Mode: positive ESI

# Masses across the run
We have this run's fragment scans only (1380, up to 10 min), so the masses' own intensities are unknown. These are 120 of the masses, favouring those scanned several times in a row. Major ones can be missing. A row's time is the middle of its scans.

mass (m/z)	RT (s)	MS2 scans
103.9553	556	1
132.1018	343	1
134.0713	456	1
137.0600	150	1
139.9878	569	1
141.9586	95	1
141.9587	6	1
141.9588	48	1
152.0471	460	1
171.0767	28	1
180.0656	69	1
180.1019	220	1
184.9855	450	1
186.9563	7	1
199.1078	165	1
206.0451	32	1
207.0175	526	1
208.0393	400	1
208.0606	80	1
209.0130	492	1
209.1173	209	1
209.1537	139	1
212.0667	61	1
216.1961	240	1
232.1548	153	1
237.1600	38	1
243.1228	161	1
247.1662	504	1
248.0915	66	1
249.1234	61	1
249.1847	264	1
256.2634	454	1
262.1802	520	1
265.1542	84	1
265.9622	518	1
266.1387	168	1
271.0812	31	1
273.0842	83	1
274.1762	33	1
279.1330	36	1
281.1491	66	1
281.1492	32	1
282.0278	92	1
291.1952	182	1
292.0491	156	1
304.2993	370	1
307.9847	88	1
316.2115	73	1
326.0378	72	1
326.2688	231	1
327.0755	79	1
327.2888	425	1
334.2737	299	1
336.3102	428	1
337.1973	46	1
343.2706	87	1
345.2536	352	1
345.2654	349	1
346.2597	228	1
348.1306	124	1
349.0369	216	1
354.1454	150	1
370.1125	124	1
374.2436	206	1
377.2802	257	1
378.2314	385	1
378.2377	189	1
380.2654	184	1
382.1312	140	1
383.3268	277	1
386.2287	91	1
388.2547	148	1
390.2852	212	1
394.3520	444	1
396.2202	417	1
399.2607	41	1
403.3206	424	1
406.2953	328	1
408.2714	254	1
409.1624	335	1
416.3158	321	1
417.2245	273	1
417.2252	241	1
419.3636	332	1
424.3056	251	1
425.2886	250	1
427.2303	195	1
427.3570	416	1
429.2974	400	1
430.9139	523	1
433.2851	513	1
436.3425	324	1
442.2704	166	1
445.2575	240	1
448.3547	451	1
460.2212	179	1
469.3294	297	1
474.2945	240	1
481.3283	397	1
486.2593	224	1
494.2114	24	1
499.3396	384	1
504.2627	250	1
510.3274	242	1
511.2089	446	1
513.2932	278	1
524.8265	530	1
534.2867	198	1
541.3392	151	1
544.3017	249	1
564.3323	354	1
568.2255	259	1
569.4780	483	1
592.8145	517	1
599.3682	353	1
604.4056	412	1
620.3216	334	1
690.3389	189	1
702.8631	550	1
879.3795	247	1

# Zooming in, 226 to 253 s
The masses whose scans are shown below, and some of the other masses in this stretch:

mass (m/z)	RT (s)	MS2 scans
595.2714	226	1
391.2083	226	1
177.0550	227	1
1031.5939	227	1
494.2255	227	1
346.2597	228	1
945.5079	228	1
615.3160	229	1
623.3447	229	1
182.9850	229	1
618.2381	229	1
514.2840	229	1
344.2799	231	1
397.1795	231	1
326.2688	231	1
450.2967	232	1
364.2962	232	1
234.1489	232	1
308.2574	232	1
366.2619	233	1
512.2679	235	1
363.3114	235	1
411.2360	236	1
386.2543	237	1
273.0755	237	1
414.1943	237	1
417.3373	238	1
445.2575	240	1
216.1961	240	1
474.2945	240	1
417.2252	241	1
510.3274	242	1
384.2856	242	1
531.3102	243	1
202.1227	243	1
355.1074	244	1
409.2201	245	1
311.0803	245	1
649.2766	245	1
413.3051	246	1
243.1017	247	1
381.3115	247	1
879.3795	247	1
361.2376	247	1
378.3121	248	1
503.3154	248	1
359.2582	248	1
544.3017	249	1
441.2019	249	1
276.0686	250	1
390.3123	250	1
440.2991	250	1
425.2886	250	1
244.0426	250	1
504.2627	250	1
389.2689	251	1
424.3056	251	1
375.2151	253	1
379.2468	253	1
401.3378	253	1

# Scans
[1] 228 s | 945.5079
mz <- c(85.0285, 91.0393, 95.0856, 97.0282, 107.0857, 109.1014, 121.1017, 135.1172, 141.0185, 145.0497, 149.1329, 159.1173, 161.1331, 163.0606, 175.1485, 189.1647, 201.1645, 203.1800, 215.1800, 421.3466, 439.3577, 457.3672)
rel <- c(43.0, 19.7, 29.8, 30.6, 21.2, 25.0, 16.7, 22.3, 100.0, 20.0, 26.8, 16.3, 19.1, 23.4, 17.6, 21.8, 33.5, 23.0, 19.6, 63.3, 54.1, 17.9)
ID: C47H77O19+; most likely C47H76O19 as [M+H]+. No structure assigned.
Chance of each structure for C47H76O19 [M+H]+: Kudzusaponin SA2, CC1(C)CC2C3=CCC4C5(C)CCC(OC6OC(C(=O)O)C(O)C(O)C6OC6OC(CO)C(O)C(O)C6O)C(C)(CO)C5CCC4(C)C3(C)CCC2(C)C(OC2OCC(O)C(O)C2O)C1O 15% | other 85%
Peak assignments: 85.0285 C4H5O2+ | 91.0393 C3H7O3+ | 95.0856 C7H11+ | 97.0282 C5H5O2+ | 107.0857 C8H11+ | 109.1014 C8H13+ | 121.1017 C9H13+ | 135.1172 C10H15+ | 141.0185 C6H5O4+ | 145.0497 C6H9O4+ | 149.1329 C11H17+ | 159.1173 C12H15+ | 161.1331 C12H17+ | 163.0606 C6H11O5+ | 175.1485 C13H19+ | 189.1647 C14H21+ | 201.1645 C15H21+ | 203.1800 C15H23+ | 215.1800 C16H23+ | 421.3466 C30H45O+ | 439.3577 C30H47O2+ | 457.3672 C30H49O3+

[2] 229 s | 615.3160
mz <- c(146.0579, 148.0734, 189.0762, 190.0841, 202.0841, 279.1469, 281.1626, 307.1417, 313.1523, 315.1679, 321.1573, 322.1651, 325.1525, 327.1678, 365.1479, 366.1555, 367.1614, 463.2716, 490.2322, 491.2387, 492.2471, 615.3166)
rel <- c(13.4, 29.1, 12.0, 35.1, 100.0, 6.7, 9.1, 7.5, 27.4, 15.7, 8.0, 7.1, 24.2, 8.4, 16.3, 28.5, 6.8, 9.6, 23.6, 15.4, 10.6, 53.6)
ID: [M+Na]+ of C33H44N4O6; best candidate, uncertain: Urobilinogen, CCC1=C(C)C(Cc2[nH]c(Cc3[nH]c(CC4NC(=O)C(C)=C4CC)c(C)c3CCC(=O)O)c(CCC(=O)O)c2C)NC1=O. Likely class: Tetrapyrroles and derivatives.
Chance of each structure for C33H44N4O6 [M+Na]+: Urobilinogen, CCC1=C(C)C(Cc2[nH]c(Cc3[nH]c(CC4NC(=O)C(C)=C4CC)c(C)c3CCC(=O)O)c(CCC(=O)O)c2C)NC1=O 63% | CCC1=C(C)C(Cc2[nH]c(Cc3[nH]c(CC4NC(=O)C(CC)=C4C)c(C)c3CCC(=O)O)c(CCC(=O)O)c2C)NC1=O 4% | other 33%
Peak assignments: 146.0579 C7H9NNaO+ | 148.0734 C7H11NNaO+ | 189.0762 C8H13O5+ | 190.0841 C9H13NNaO2+ | 202.0841 C10H13NNaO2+ | 322.1651 C17H24NO5+ | 492.2471 C26H35N3NaO5+ | 615.3166 C33H44N4NaO6+ (precursor)

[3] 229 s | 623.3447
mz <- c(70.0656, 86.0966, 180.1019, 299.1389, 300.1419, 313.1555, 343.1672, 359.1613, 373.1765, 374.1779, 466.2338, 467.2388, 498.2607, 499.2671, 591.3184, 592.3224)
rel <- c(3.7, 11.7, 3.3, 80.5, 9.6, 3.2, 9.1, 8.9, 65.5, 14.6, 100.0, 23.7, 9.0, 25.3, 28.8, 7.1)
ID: C34H47N4O7+; most likely C34H46N4O7 as [M+H]+. No structure assigned. Likely class: Tetrapyrroles and derivatives.
Peak assignments: 86.0966 C5H12N+ | 299.1389 C17H19N2O3+ | 343.1672 C19H23N2O4+ | 359.1613 C19H23N2O5+ | 373.1765 C20H25N2O5+ | 466.2338 C26H32N3O5+ | 498.2607 C27H36N3O6+ | 591.3184 C33H43N4O6+ loss of CH4O

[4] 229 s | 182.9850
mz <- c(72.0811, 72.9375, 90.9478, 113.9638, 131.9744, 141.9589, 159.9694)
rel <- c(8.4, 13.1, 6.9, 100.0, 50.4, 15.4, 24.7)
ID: Reads as inorganic or metal-containing ion.

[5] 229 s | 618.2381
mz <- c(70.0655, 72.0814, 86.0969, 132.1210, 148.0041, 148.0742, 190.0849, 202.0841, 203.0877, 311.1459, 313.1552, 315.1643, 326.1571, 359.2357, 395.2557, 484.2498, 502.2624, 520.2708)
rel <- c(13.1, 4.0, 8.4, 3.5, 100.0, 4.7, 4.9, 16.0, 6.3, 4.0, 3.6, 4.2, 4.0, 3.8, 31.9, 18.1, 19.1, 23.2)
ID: [M+Na]+ of C26H45NO10S2; a weak lead is 3-Sulfocholyltaurine, CC(CCC(=O)NCCS(=O)(=O)O)C1CCC2C3C(O)CC4CC(OS(=O)(=O)O)CCC4(C)C3CC(O)C12C or something close to it. Likely class: Steroids and steroid derivatives.
Chance of each structure for C26H45NO10S2 [M+Na]+: 3-Sulfocholyltaurine, CC(CCC(=O)NCCS(=O)(=O)O)C1CCC2C3C(O)CC4CC(OS(=O)(=O)O)CCC4(C)C3CC(O)C12C 13% | CC(CCC(=O)NCCS(=O)(=O)O)C1CCC2C3C(OS(=O)(=O)O)CC4CC(O)CCC4(C)C3CC(O)C12C 9% | CC(CCC(=O)NCCS(=O)(=O)O)C1CCC2C3C(OS(=O)(=O)O)C(O)C4CC(O)CCC4(C)C3CCC12C 7% | other 71%
Peak assignments: 70.0655 C4H8N+ | 72.0814 C4H10N+ | 86.0969 C5H12N+ | 148.0742 C7H11NNaO+ | 202.0841 C10H13NNaO2+ | 520.2708 C26H43NNaO6S+ loss of H2O4S

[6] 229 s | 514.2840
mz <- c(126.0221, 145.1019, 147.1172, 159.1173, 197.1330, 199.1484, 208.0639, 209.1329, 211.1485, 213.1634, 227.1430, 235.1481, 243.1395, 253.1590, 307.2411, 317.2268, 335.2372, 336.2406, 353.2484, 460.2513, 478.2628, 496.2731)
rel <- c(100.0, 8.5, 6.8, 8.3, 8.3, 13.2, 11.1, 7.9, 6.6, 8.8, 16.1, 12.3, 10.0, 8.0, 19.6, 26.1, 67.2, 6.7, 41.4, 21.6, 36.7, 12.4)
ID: [M+H]+ of C26H43NO7S; best candidate, uncertain: 7-oxo-taurodeoxycholate, CC(CCC(=O)NCCS(=O)(=O)O)C1CCC2C3C(=O)CC4CC(O)CCC4(C)C3CC(O)C12C.
Chance of each structure for C26H43NO7S [M+H]+: 7-oxo-taurodeoxycholate, CC(CCC(=O)NCCS(=O)(=O)O)C1CCC2C3C(=O)CC4CC(O)CCC4(C)C3CC(O)C12C 53% | other 47%
Peak assignments: 126.0221 C2H8NO3S+ | 145.1019 C11H13+ | 147.1172 C11H15+ | 159.1173 C12H15+ | 197.1330 C15H17+ | 199.1484 C15H19+ | 208.0639 C7H14NO4S+ | 209.1329 C16H17+ | 211.1485 C16H19+ | 213.1634 C16H21+ | 227.1430 C16H19O+ | 235.1481 C18H19+ | 243.1395 C16H19O2+ | 253.1590 C18H21O+ | 307.2411 C23H31+ | 317.2268 C24H29+ | 335.2372 C24H31O+ | 353.2484 C24H33O2+ | 460.2513 C26H38NO4S+ loss of 3 H2O | 478.2628 C26H40NO5S+ loss of 2 H2O | 496.2731 C26H42NO6S+ loss of H2O

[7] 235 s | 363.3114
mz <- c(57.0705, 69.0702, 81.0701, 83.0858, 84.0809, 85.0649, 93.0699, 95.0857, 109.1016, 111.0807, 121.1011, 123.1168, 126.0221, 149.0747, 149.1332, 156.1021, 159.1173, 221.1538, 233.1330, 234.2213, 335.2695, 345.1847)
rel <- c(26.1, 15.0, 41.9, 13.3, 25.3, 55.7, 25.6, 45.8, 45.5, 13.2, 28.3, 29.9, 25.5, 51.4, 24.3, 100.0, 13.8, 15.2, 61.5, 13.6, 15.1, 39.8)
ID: Low-mass fragments fit 159.1173 C12H15+, 156.1021 C8H14NO2+, 149.1332 C11H17+, 123.1168 C9H15+, 121.1011 C9H13+, 111.0807 C7H11O+, 109.1016 C8H13+, 95.0857 C7H11+, 93.0699 C7H9+, 85.0649 C5H9O+, 84.0809 C5H10N+, 83.0858 C6H11+, 81.0701 C6H9+, 69.0702 C5H9+, 57.0705 C4H9+. No confident formula. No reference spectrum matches.

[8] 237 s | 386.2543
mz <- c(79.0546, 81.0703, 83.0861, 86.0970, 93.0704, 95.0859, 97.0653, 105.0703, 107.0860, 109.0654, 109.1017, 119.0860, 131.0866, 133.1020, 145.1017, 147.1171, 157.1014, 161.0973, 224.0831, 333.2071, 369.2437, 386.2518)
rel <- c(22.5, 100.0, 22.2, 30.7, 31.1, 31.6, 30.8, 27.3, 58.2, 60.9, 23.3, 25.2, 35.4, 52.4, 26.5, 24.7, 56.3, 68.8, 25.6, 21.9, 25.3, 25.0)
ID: Composition C20H36NO6+; not identified further.
Peak assignments: 79.0546 C6H7+ | 81.0703 C6H9+ | 83.0861 C6H11+ | 93.0704 C7H9+ | 95.0859 C7H11+ | 97.0653 C6H9O+ | 105.0703 C8H9+ | 107.0860 C8H11+ | 109.0654 C7H9O+ | 109.1017 C8H13+ | 119.0860 C9H11+ | 131.0866 C10H11+ | 133.1020 C10H13+ | 145.1017 C11H13+ | 147.1171 C11H15+ | 157.1014 C12H13+ | 161.0973 C11H13O+ | 333.2071 C20H29O4+ loss of 2 H2O + NH3 | 386.2518 C20H36NO6+ (precursor)

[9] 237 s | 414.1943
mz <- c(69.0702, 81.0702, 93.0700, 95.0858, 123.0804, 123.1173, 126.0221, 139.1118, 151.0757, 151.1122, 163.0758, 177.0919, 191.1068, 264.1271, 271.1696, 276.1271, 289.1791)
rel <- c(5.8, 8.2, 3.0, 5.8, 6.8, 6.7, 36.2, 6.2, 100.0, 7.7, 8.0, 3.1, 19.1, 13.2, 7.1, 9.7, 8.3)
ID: C20H32NO6S+; most likely C20H31NO6S as [M+H]+. No structure assigned. Likely class: Benzopyrans.
Chance of each structure for C20H31NO6S [M+H]+: Cc1c(O)cc2c(c1C)OC(C)(CCCC(C)C(=O)NCCS(=O)(=O)O)CC2 (in silico) 21% | other 79%
Peak assignments: 69.0702 C5H9+ | 81.0702 C6H9+ | 95.0858 C7H11+ | 123.0804 C8H11O+ | 123.1173 C9H15+ | 126.0221 C2H8NO3S+ | 139.1118 C9H15O+ | 151.0757 C9H11O2+ | 151.1122 C10H15O+ | 163.0758 C10H11O2+ | 191.1068 C12H15O2+ | 264.1271 C11H22NO4S+ | 271.1696 C18H23O2+ | 276.1271 C12H22NO4S+ | 289.1791 C18H25O3+

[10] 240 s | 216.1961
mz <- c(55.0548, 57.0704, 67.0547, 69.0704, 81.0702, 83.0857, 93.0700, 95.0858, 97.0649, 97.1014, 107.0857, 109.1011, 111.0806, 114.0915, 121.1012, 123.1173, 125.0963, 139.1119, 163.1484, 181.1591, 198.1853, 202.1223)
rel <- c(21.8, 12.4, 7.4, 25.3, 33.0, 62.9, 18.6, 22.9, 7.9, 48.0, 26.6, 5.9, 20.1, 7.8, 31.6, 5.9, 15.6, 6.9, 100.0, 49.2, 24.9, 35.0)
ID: Composition C12H26NO2+; not identified further.
Peak assignments: 55.0548 C4H7+ | 57.0704 C4H9+ | 67.0547 C5H7+ | 69.0704 C5H9+ | 81.0702 C6H9+ | 83.0857 C6H11+ | 93.0700 C7H9+ | 95.0858 C7H11+ | 97.0649 C6H9O+ | 97.1014 C7H13+ | 107.0857 C8H11+ | 109.1011 C8H13+ | 111.0806 C7H11O+ | 114.0915 C6H12NO+ | 121.1012 C9H13+ | 123.1173 C9H15+ | 139.1119 C9H15O+ | 163.1484 C12H19+ loss of 2 H2O + NH3 | 181.1591 C12H21O+ loss of H2O + NH3 | 198.1853 C12H24NO+ loss of H2O

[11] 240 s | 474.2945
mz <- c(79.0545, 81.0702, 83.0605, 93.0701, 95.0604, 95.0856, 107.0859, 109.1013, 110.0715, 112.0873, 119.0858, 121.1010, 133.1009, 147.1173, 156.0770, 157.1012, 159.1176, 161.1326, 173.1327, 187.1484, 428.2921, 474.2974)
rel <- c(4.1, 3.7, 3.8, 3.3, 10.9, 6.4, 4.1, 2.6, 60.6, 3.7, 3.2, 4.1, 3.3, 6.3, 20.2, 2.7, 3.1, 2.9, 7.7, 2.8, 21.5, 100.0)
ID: Composition C26H40N3O5+; not identified further.
Peak assignments: 79.0545 C6H7+ | 81.0702 C6H9+ | 83.0605 C4H7N2+ | 93.0701 C7H9+ | 95.0604 C5H7N2+ | 95.0856 C7H11+ | 107.0859 C8H11+ | 109.1013 C8H13+ | 110.0715 C5H8N3+ | 112.0873 C5H10N3+ | 119.0858 C9H11+ | 121.1010 C9H13+ | 133.1009 C10H13+ | 147.1173 C11H15+ | 156.0770 C6H10N3O2+ | 157.1012 C12H13+ | 159.1176 C12H15+ | 161.1326 C12H17+ | 173.1327 C13H17+ | 187.1484 C14H19+ | 428.2921 C25H38N3O3+ loss of CH2O2 | 474.2974 C26H40N3O5+ (precursor)

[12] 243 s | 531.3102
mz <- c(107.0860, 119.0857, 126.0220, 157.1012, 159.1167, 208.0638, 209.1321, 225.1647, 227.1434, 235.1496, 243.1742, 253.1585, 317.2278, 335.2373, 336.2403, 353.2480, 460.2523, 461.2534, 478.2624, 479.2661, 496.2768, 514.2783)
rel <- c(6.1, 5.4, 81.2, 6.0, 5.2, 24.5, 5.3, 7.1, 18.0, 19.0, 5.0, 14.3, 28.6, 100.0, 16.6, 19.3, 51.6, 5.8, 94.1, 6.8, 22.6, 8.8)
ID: C26H47N2O7S+; most likely C26H43NO7S as [M+NH4]+. No structure assigned. Likely class: Steroids and steroid derivatives.
Chance of each structure for C26H43NO7S [M+NH4]+: 7-oxo-taurodeoxycholate, CC(CCC(=O)NCCS(=O)(=O)O)C1CCC2C3C(=O)CC4CC(O)CCC4(C)C3CC(O)C12C 44% | other 56%
Peak assignments: 107.0860 C8H11+ | 119.0857 C9H11+ | 126.0220 C2H8NO3S+ | 157.1012 C12H13+ | 159.1167 C12H15+ | 208.0638 C7H14NO4S+ | 225.1647 C17H21+ | 227.1434 C16H19O+ | 235.1496 C18H19+ | 243.1742 C17H23O+ | 460.2523 C26H38NO4S+ | 478.2624 C26H40NO5S+ loss of 2 H2O + NH3

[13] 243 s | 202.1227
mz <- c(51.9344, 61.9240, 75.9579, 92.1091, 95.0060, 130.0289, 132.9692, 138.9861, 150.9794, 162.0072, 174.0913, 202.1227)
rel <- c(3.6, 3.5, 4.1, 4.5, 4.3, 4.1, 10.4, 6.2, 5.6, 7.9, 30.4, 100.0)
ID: C13H16NO+; most likely C13H15NO as [M+H]+. No structure assigned.

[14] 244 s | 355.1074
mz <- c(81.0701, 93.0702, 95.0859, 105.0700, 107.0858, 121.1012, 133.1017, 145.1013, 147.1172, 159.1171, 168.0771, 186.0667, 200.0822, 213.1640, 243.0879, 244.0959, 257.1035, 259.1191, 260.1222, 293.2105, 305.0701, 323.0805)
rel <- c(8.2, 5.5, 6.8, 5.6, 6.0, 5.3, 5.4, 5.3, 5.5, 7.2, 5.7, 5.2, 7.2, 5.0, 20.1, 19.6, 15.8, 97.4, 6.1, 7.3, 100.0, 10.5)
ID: C14H19N4O5S+; most likely C14H18N4O5S as [M+H]+. No structure assigned.
Peak assignments: 81.0701 C6H9+ | 93.0702 C7H9+ | 95.0859 C7H11+ | 105.0700 C8H9+ | 107.0858 C8H11+ | 121.1012 C9H13+ | 133.1017 C10H13+ | 145.1013 C11H13+ | 147.1172 C11H15+ | 159.1171 C12H15+ | 168.0771 C7H10N3O2+ | 186.0667 C10H8N3O+ | 200.0822 C11H10N3O+ | 243.0879 C12H11N4O2+ | 244.0959 C12H12N4O2+• | 257.1035 C13H13N4O2+ | 259.1191 C13H15N4O2+ loss of CH4O3S | 305.0701 C13H13N4O3S+ | 323.0805 C13H15N4O4S+ loss of CH4O

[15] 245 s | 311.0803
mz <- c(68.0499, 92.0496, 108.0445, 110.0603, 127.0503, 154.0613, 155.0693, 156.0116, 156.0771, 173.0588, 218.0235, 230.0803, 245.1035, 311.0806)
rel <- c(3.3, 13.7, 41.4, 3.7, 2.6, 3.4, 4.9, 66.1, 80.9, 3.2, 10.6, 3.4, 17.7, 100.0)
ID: Putatively Sulfadimethoxine (C12H14N4O4S, [M+H]+): S(=O)(=O)(Nc1cc(OC)nc(OC)n1)c1ccc(N)cc1 Could also be Sulfadoxine (COc1ncnc(NS(=O)(=O)c2ccc(N)cc2)c1OC).
Peak assignments: 92.0496 C6H6N+ | 108.0445 C6H6NO+ | 110.0603 C6H8NO+ | 127.0503 C5H7N2O2+ | 154.0613 C6H8N3O2+ | 156.0116 C6H6NO2S+ | 156.0771 C6H10N3O2+ | 218.0235 C6H8N3O4S+ loss of C6H7N | 245.1035 C12H13N4O2+ loss of H2O2S | 311.0806 C12H15N4O4S+ (precursor)

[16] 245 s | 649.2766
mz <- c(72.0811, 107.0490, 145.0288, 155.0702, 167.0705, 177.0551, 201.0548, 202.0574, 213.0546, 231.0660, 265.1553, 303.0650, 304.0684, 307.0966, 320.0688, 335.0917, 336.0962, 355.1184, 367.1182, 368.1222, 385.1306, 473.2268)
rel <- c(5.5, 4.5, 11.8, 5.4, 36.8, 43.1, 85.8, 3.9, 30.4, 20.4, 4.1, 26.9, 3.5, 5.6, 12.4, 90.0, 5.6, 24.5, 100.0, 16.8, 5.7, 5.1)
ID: C35H41N2O10+; most likely C35H40N2O10 as [M+H]+. No structure assigned.
Chance of each structure for C35H40N2O10 [M+H]+: COc1cc(C=CC(=O)NCCCCNC(=O)C=Cc2cc(OC)c3c(c2)C(CO)C(c2cc(OC)c(O)c(OC)c2)O3)ccc1O (in silico) 10% | other 90%
Peak assignments: 72.0811 C4H10N+ | 107.0490 C7H7O+ | 145.0288 C9H5O2+ | 155.0702 C8H11O3+ | 167.0705 C9H11O3+ | 177.0551 C10H9O3+ | 201.0548 C12H9O3+ | 213.0546 C13H9O3+ | 231.0660 C13H11O4+ | 265.1553 C14H21N2O3+ | 303.0650 C19H11O4+ | 307.0966 C19H15O4+ | 320.0688 C19H12O5+• | 335.0917 C20H15O5+ | 355.1184 C20H19O6+ | 367.1182 C21H19O6+

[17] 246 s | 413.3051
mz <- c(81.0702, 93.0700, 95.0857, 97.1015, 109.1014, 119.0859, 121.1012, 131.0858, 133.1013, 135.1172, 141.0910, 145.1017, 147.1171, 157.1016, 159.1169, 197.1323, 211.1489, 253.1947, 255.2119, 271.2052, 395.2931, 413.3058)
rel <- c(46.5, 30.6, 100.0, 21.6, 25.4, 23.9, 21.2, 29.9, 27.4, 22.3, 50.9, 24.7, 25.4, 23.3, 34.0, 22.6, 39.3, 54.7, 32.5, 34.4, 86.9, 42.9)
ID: Composition C27H41O3+; not identified further. Likely class: Steroids and steroid derivatives.
Peak assignments: 81.0702 C6H9+ | 93.0700 C7H9+ | 95.0857 C7H11+ | 97.1015 C7H13+ | 109.1014 C8H13+ | 119.0859 C9H11+ | 121.1012 C9H13+ | 131.0858 C10H11+ | 133.1013 C10H13+ | 135.1172 C10H15+ | 141.0910 C8H13O2+ | 145.1017 C11H13+ | 147.1171 C11H15+ | 157.1016 C12H13+ | 159.1169 C12H15+ | 197.1323 C15H17+ | 211.1489 C16H19+ | 253.1947 C19H25+ | 255.2119 C19H27+ | 271.2052 C19H27O+ | 395.2931 C27H39O2+ loss of H2O | 413.3058 C27H41O3+ (precursor)

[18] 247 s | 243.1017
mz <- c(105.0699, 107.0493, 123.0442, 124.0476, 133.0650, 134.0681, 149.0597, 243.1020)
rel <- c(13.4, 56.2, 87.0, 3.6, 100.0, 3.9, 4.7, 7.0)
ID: C15H14O3, seen as [M+H]+. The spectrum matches Equol, Oc1ccc(C2COc3cc(O)ccc3C2)cc1 (MSI level 2). Belongs to Phenylpropanoids and polyketides > Isoflavonoids.
Peak assignments: 105.0699 C8H9+ | 107.0493 C7H7O+ hydroxybenzyl | 123.0442 C7H7O2+ | 133.0650 C9H9O+ | 149.0597 C9H9O2+ loss of C6H6O | 243.1020 C15H15O3+ (precursor)

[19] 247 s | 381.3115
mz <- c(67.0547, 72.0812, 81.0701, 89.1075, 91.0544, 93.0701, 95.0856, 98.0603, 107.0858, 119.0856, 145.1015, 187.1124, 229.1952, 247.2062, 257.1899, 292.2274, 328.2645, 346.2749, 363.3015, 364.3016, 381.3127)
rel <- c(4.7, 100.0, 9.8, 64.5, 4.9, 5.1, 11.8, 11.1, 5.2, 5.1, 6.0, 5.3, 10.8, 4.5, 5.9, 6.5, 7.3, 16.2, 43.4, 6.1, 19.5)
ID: C22H41N2O3+; most likely C22H40N2O3 as [M+H]+. No structure assigned.
Chance of each structure for C22H40N2O3 [M+H]+: CCCCCC(O)C=CC1CCC(=O)C1CCCCC(=O)NCCCCN (in silico) 11% | other 89%
Peak assignments: 67.0547 C5H7+ | 72.0812 C4H10N+ | 81.0701 C6H9+ | 89.1075 C4H13N2+ | 91.0544 C7H7+ | 93.0701 C7H9+ | 95.0856 C7H11+ | 98.0603 C5H8NO+ | 107.0858 C8H11+ | 119.0856 C9H11+ | 145.1015 C11H13+ | 187.1124 C13H15O+ | 247.2062 C17H27O+ | 292.2274 C18H30NO2+ loss of C4H11NO | 328.2645 C22H34NO+ loss of 2 H2O + NH3 | 346.2749 C22H36NO2+ loss of H2O + NH3 | 363.3015 C22H39N2O2+ loss of H2O | 381.3127 C22H41N2O3+ (precursor)

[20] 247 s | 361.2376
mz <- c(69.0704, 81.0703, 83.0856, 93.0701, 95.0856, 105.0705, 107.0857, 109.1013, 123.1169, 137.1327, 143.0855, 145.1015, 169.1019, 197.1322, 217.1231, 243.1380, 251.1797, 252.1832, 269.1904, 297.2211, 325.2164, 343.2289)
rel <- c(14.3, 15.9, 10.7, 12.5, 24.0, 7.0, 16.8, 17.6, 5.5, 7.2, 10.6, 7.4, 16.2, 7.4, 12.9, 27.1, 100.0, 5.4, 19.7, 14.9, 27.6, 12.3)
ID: Composition C22H33O4+; not identified further.
Peak assignments: 69.0704 C5H9+ | 81.0703 C6H9+ | 83.0856 C6H11+ | 93.0701 C7H9+ | 95.0856 C7H11+ | 105.0705 C8H9+ | 107.0857 C8H11+ | 109.1013 C8H13+ | 123.1169 C9H15+ | 137.1327 C10H17+ | 143.0855 C11H11+ | 145.1015 C11H13+ | 169.1019 C13H13+ | 197.1322 C15H17+ | 217.1231 C14H17O2+ | 243.1380 C16H19O2+ | 251.1797 C19H23+ | 269.1904 C19H25O+ loss of C3H8O3 | 297.2211 C21H29O+ loss of CH2O2 + H2O | 325.2164 C22H29O2+ loss of 2 H2O | 343.2289 C22H31O3+ loss of H2O

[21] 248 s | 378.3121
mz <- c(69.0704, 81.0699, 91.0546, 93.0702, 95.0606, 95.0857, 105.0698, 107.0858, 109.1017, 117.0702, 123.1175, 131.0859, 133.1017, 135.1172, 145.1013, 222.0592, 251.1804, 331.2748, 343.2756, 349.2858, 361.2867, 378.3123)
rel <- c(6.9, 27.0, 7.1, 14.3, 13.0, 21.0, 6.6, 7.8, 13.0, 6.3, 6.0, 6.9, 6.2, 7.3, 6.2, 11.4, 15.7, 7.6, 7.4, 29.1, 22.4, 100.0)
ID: Tentative composition C22H40N3O2+.
Peak assignments: 69.0704 C5H9+ | 81.0699 C6H9+ | 91.0546 C7H7+ | 93.0702 C7H9+ | 95.0606 C5H7N2+ | 95.0857 C7H11+ | 105.0698 C8H9+ | 107.0858 C8H11+ | 109.1017 C8H13+ | 117.0702 C9H9+ | 123.1175 C9H15+ | 131.0859 C10H11+ | 133.1017 C10H13+ | 135.1172 C10H15+ | 145.1013 C11H13+ | 331.2748 C21H35N2O+ loss of CH5NO | 343.2756 C22H35N2O+ loss of H2O + NH3 | 349.2858 C21H37N2O2+ loss of CH3N | 361.2867 C22H37N2O2+ loss of NH3 | 378.3123 C22H40N3O2+ (precursor)

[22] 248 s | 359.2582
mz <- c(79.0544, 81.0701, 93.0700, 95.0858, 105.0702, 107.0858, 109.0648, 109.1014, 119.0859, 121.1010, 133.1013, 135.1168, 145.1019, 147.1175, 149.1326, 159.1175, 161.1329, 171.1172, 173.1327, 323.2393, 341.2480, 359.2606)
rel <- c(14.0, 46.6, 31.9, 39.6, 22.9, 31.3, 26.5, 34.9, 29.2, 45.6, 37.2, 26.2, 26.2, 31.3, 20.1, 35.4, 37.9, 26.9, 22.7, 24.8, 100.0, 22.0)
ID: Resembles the [M+H-H2O]+ spectrum of Deoxycholic acid (CC(CCC(=O)O)C1CCC2C3CCC4CC(O)CCC4(C)C3CC(O)C12C, m/z 375.2894); the precursor differs by -CH4. Ion formula C23H35O3+. The formula is firmer than the structure.
Peak assignments: 79.0544 C6H7+ | 81.0701 C6H9+ | 93.0700 C7H9+ | 95.0858 C7H11+ | 105.0702 C8H9+ | 107.0858 C8H11+ | 109.1014 C8H13+ | 119.0859 C9H11+ | 121.1010 C9H13+ | 133.1013 C10H13+ | 135.1168 C10H15+ | 145.1019 C11H13+ | 147.1175 C11H15+ | 149.1326 C11H17+ | 159.1175 C12H15+ | 161.1329 C12H17+ | 171.1172 C13H15+ | 173.1327 C13H17+ | 341.2480 C23H33O2+ loss of H2O | 359.2606 C23H35O3+ (precursor)

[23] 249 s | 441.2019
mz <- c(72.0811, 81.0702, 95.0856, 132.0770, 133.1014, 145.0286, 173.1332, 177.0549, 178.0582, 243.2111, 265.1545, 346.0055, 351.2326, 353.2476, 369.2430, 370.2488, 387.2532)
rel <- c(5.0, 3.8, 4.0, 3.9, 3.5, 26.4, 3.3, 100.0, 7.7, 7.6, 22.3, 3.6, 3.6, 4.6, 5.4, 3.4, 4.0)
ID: [M+H]+ of C24H28N2O6. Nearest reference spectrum Diferuloyl putrescine, COc1cc(C=CC(=O)NCCCCNC(=O)C=Cc2ccc(O)c(OC)c2)ccc1O; the fit is partial, so an isomer is as likely.
Peak assignments: 145.0286 C9H5O2+ | 177.0549 C10H9O3+ | 265.1545 C14H21N2O3+

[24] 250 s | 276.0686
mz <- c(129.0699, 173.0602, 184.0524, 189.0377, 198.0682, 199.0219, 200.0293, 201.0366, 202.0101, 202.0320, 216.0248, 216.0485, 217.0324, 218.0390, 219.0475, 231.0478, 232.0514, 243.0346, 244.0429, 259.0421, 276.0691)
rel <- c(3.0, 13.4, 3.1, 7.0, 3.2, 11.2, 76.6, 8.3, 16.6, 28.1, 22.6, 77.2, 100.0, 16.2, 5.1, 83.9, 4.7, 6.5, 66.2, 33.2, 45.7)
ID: Composition C14H14NO3S+; not identified further.
Peak assignments: 173.0602 C11H9O2+ | 189.0377 C11H9OS+ loss of C3H5NO2 | 199.0219 C12H7OS+ loss of C2H7NO2 | 200.0293 C12H8OS+• | 201.0366 C12H9OS+ loss of C2H5NO2 | 202.0320 C11H8NOS+ loss of C3H6O2 | 216.0248 C12H8O2S+• | 216.0485 C12H10NOS+ loss of C2H4O2 | 217.0324 C12H9O2S+ loss of C2H5NO | 218.0390 C12H10O2S+• | 219.0475 C12H11O2S+ loss of C2H3NO | 231.0478 C13H11O2S+ loss of CH3NO | 244.0429 C13H10NO2S+ loss of CH4O | 259.0421 C14H11O3S+ loss of NH3 | 276.0691 C14H14NO3S+ (precursor)

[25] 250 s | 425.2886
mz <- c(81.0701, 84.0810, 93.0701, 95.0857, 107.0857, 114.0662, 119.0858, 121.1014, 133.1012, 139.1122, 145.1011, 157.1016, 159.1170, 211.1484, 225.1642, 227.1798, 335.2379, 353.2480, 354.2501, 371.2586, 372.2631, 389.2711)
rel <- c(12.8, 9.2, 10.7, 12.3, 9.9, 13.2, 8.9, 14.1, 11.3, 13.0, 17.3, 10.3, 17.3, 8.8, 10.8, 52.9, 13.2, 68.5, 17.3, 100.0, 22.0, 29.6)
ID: C24H41O6+; most likely C24H40O6 as [M+H]+. No structure assigned. Likely class: Steroids and steroid derivatives.
Chance of each structure for C24H40O6 [M+H]+: CC(CCC(=O)O)C1CCC2C3C(O)C(O)C4CC(O)CCC4(C)C3CC(O)C12C 17% | CC(CCC(=O)O)C1(O)CCC2C3C(O)CC4CC(O)CCC4(C)C3CC(O)C21C 12% | CC(CCC(=O)O)C1C(O)CC2C3C(O)CC4CC(O)CCC4(C)C3CC(O)C21C 8% | 1beta-Hydroxycholic acid, CC(CCC(=O)O)C1CCC2C3C(O)CC4CC(O)CC(O)C4(C)C3CC(O)C12C 8% | other 55%
Peak assignments: 81.0701 C6H9+ | 93.0701 C7H9+ | 95.0857 C7H11+ | 107.0857 C8H11+ | 119.0858 C9H11+ | 121.1014 C9H13+ | 133.1012 C10H13+ | 139.1122 C9H15O+ | 145.1011 C11H13+ | 157.1016 C12H13+ | 159.1170 C12H15+ | 211.1484 C16H19+ | 225.1642 C17H21+ | 227.1798 C17H23+ | 335.2379 C24H31O+ | 353.2480 C24H33O2+ | 371.2586 C24H35O3+ loss of 3 H2O | 389.2711 C24H37O4+ loss of 2 H2O

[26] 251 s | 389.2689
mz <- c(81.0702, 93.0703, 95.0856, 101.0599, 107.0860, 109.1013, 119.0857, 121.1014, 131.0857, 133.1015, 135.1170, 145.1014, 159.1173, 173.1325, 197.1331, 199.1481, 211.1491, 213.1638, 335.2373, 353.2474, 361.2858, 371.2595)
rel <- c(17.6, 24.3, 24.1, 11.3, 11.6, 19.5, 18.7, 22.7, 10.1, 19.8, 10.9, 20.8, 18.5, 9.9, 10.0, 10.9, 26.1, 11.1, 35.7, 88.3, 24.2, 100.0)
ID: Elutes with scan 25, and together they fit one molecule, C24H40O6, as [M+H]+ there and [M+H-2H2O]+ here. So this ion is probably C24H37O4+.
Peak assignments: 81.0702 C6H9+ | 93.0703 C7H9+ | 95.0856 C7H11+ | 101.0599 C5H9O2+ | 107.0860 C8H11+ | 109.1013 C8H13+ | 119.0857 C9H11+ | 121.1014 C9H13+ | 131.0857 C10H11+ | 133.1015 C10H13+ | 135.1170 C10H15+ | 145.1014 C11H13+ | 159.1173 C12H15+ | 173.1325 C13H17+ | 197.1331 C15H17+ | 199.1481 C15H19+ | 211.1491 C16H19+ | 213.1638 C16H21+ | 335.2373 C24H31O+ loss of 3 H2O | 353.2474 C24H33O2+ loss of 2 H2O | 371.2595 C24H35O3+ loss of H2O

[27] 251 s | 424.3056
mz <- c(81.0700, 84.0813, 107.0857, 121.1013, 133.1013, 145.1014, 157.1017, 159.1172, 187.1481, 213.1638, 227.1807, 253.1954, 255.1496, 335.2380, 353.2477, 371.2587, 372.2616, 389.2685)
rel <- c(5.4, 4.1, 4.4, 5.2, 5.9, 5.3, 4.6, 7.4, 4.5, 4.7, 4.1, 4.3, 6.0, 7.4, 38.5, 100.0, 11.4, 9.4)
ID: Composition C24H42NO5+; not identified further.
Peak assignments: 81.0700 C6H9+ | 107.0857 C8H11+ | 121.1013 C9H13+ | 133.1013 C10H13+ | 145.1014 C11H13+ | 157.1017 C12H13+ | 159.1172 C12H15+ | 187.1481 C14H19+ | 213.1638 C16H21+ | 227.1807 C17H23+ | 335.2380 C24H31O+ | 353.2477 C24H33O2+ | 371.2587 C24H35O3+ loss of 2 H2O + NH3 | 389.2685 C24H37O4+ loss of H2O + NH3

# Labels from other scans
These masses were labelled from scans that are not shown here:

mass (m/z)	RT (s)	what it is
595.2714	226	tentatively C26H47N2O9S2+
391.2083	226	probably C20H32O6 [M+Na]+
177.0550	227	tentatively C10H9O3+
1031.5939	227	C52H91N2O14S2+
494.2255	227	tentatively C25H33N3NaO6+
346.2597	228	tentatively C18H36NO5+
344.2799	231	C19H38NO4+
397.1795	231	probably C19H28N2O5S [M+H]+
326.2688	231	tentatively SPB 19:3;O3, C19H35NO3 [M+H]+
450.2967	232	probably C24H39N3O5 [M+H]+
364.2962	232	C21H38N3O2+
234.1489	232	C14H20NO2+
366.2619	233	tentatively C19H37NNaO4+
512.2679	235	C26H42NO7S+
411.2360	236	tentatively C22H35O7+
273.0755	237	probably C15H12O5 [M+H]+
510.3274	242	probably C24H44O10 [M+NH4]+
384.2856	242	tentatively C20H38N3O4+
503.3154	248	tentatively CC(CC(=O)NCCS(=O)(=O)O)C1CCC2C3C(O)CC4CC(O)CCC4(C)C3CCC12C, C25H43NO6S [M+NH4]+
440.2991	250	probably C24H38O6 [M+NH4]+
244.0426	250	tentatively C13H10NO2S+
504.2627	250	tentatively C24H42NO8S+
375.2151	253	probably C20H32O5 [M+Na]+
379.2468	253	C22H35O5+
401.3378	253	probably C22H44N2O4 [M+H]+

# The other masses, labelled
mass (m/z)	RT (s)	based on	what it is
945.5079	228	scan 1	probably C47H76O19 [M+H]+
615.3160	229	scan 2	tentatively Urobilinogen, C33H44N4O6 [M+Na]+
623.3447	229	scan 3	probably C34H46N4O7 [M+H]+
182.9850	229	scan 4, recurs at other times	probably an inorganic or metal-containing ion (perhaps background, or a peak's tail)
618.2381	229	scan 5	tentatively 3-Sulfocholyltaurine or an isomer, C26H45NO10S2 [M+Na]+
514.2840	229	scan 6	tentatively 7-oxo-taurodeoxycholate, C26H43NO7S [M+H]+
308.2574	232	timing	probably [M+H-H2O]+ of the molecule that gives 326.2688 (tentatively SPB 19:3;O3)
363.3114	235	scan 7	unassigned
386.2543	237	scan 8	C20H36NO6+
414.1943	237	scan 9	probably C20H31NO6S [M+H]+
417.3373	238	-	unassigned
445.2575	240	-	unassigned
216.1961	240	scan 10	C12H26NO2+
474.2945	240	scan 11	C26H40N3O5+
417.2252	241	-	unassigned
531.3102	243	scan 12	probably C26H43NO7S [M+NH4]+
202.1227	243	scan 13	probably C13H15NO [M+H]+
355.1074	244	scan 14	probably C14H18N4O5S [M+H]+
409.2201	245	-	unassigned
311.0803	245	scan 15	putatively Sulfadimethoxine or an isomer, C12H14N4O4S [M+H]+, often an added standard
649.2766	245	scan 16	probably C35H40N2O10 [M+H]+
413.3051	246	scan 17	C27H41O3+
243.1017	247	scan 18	putatively Equol, C15H14O3 [M+H]+
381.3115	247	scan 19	probably C22H40N2O3 [M+H]+
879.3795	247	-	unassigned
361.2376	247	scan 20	C22H33O4+
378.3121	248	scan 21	tentatively C22H40N3O2+
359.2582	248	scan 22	C23H35O3+
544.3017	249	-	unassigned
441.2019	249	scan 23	tentatively Diferuloyl putrescine or an isomer, C24H28N2O6 [M+H]+
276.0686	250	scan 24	C14H14NO3S+
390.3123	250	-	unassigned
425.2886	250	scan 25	probably C24H40O6 [M+H]+
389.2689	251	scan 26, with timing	probably [M+H-2H2O]+ of the molecule that gives 425.2886 (C24H40O6)
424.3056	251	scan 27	C24H42NO5+

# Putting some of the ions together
- At 231 s, 2 masses probably come from one molecule, tentatively SPB 19:3;O3 (C19H35NO3): 326.2688 [M+H]+ and 308.2574 [M+H-H2O]+.
- At 250 s, 2 masses probably come from one molecule, C24H40O6: 425.2886 [M+H]+ and 389.2689 [M+H-2H2O]+.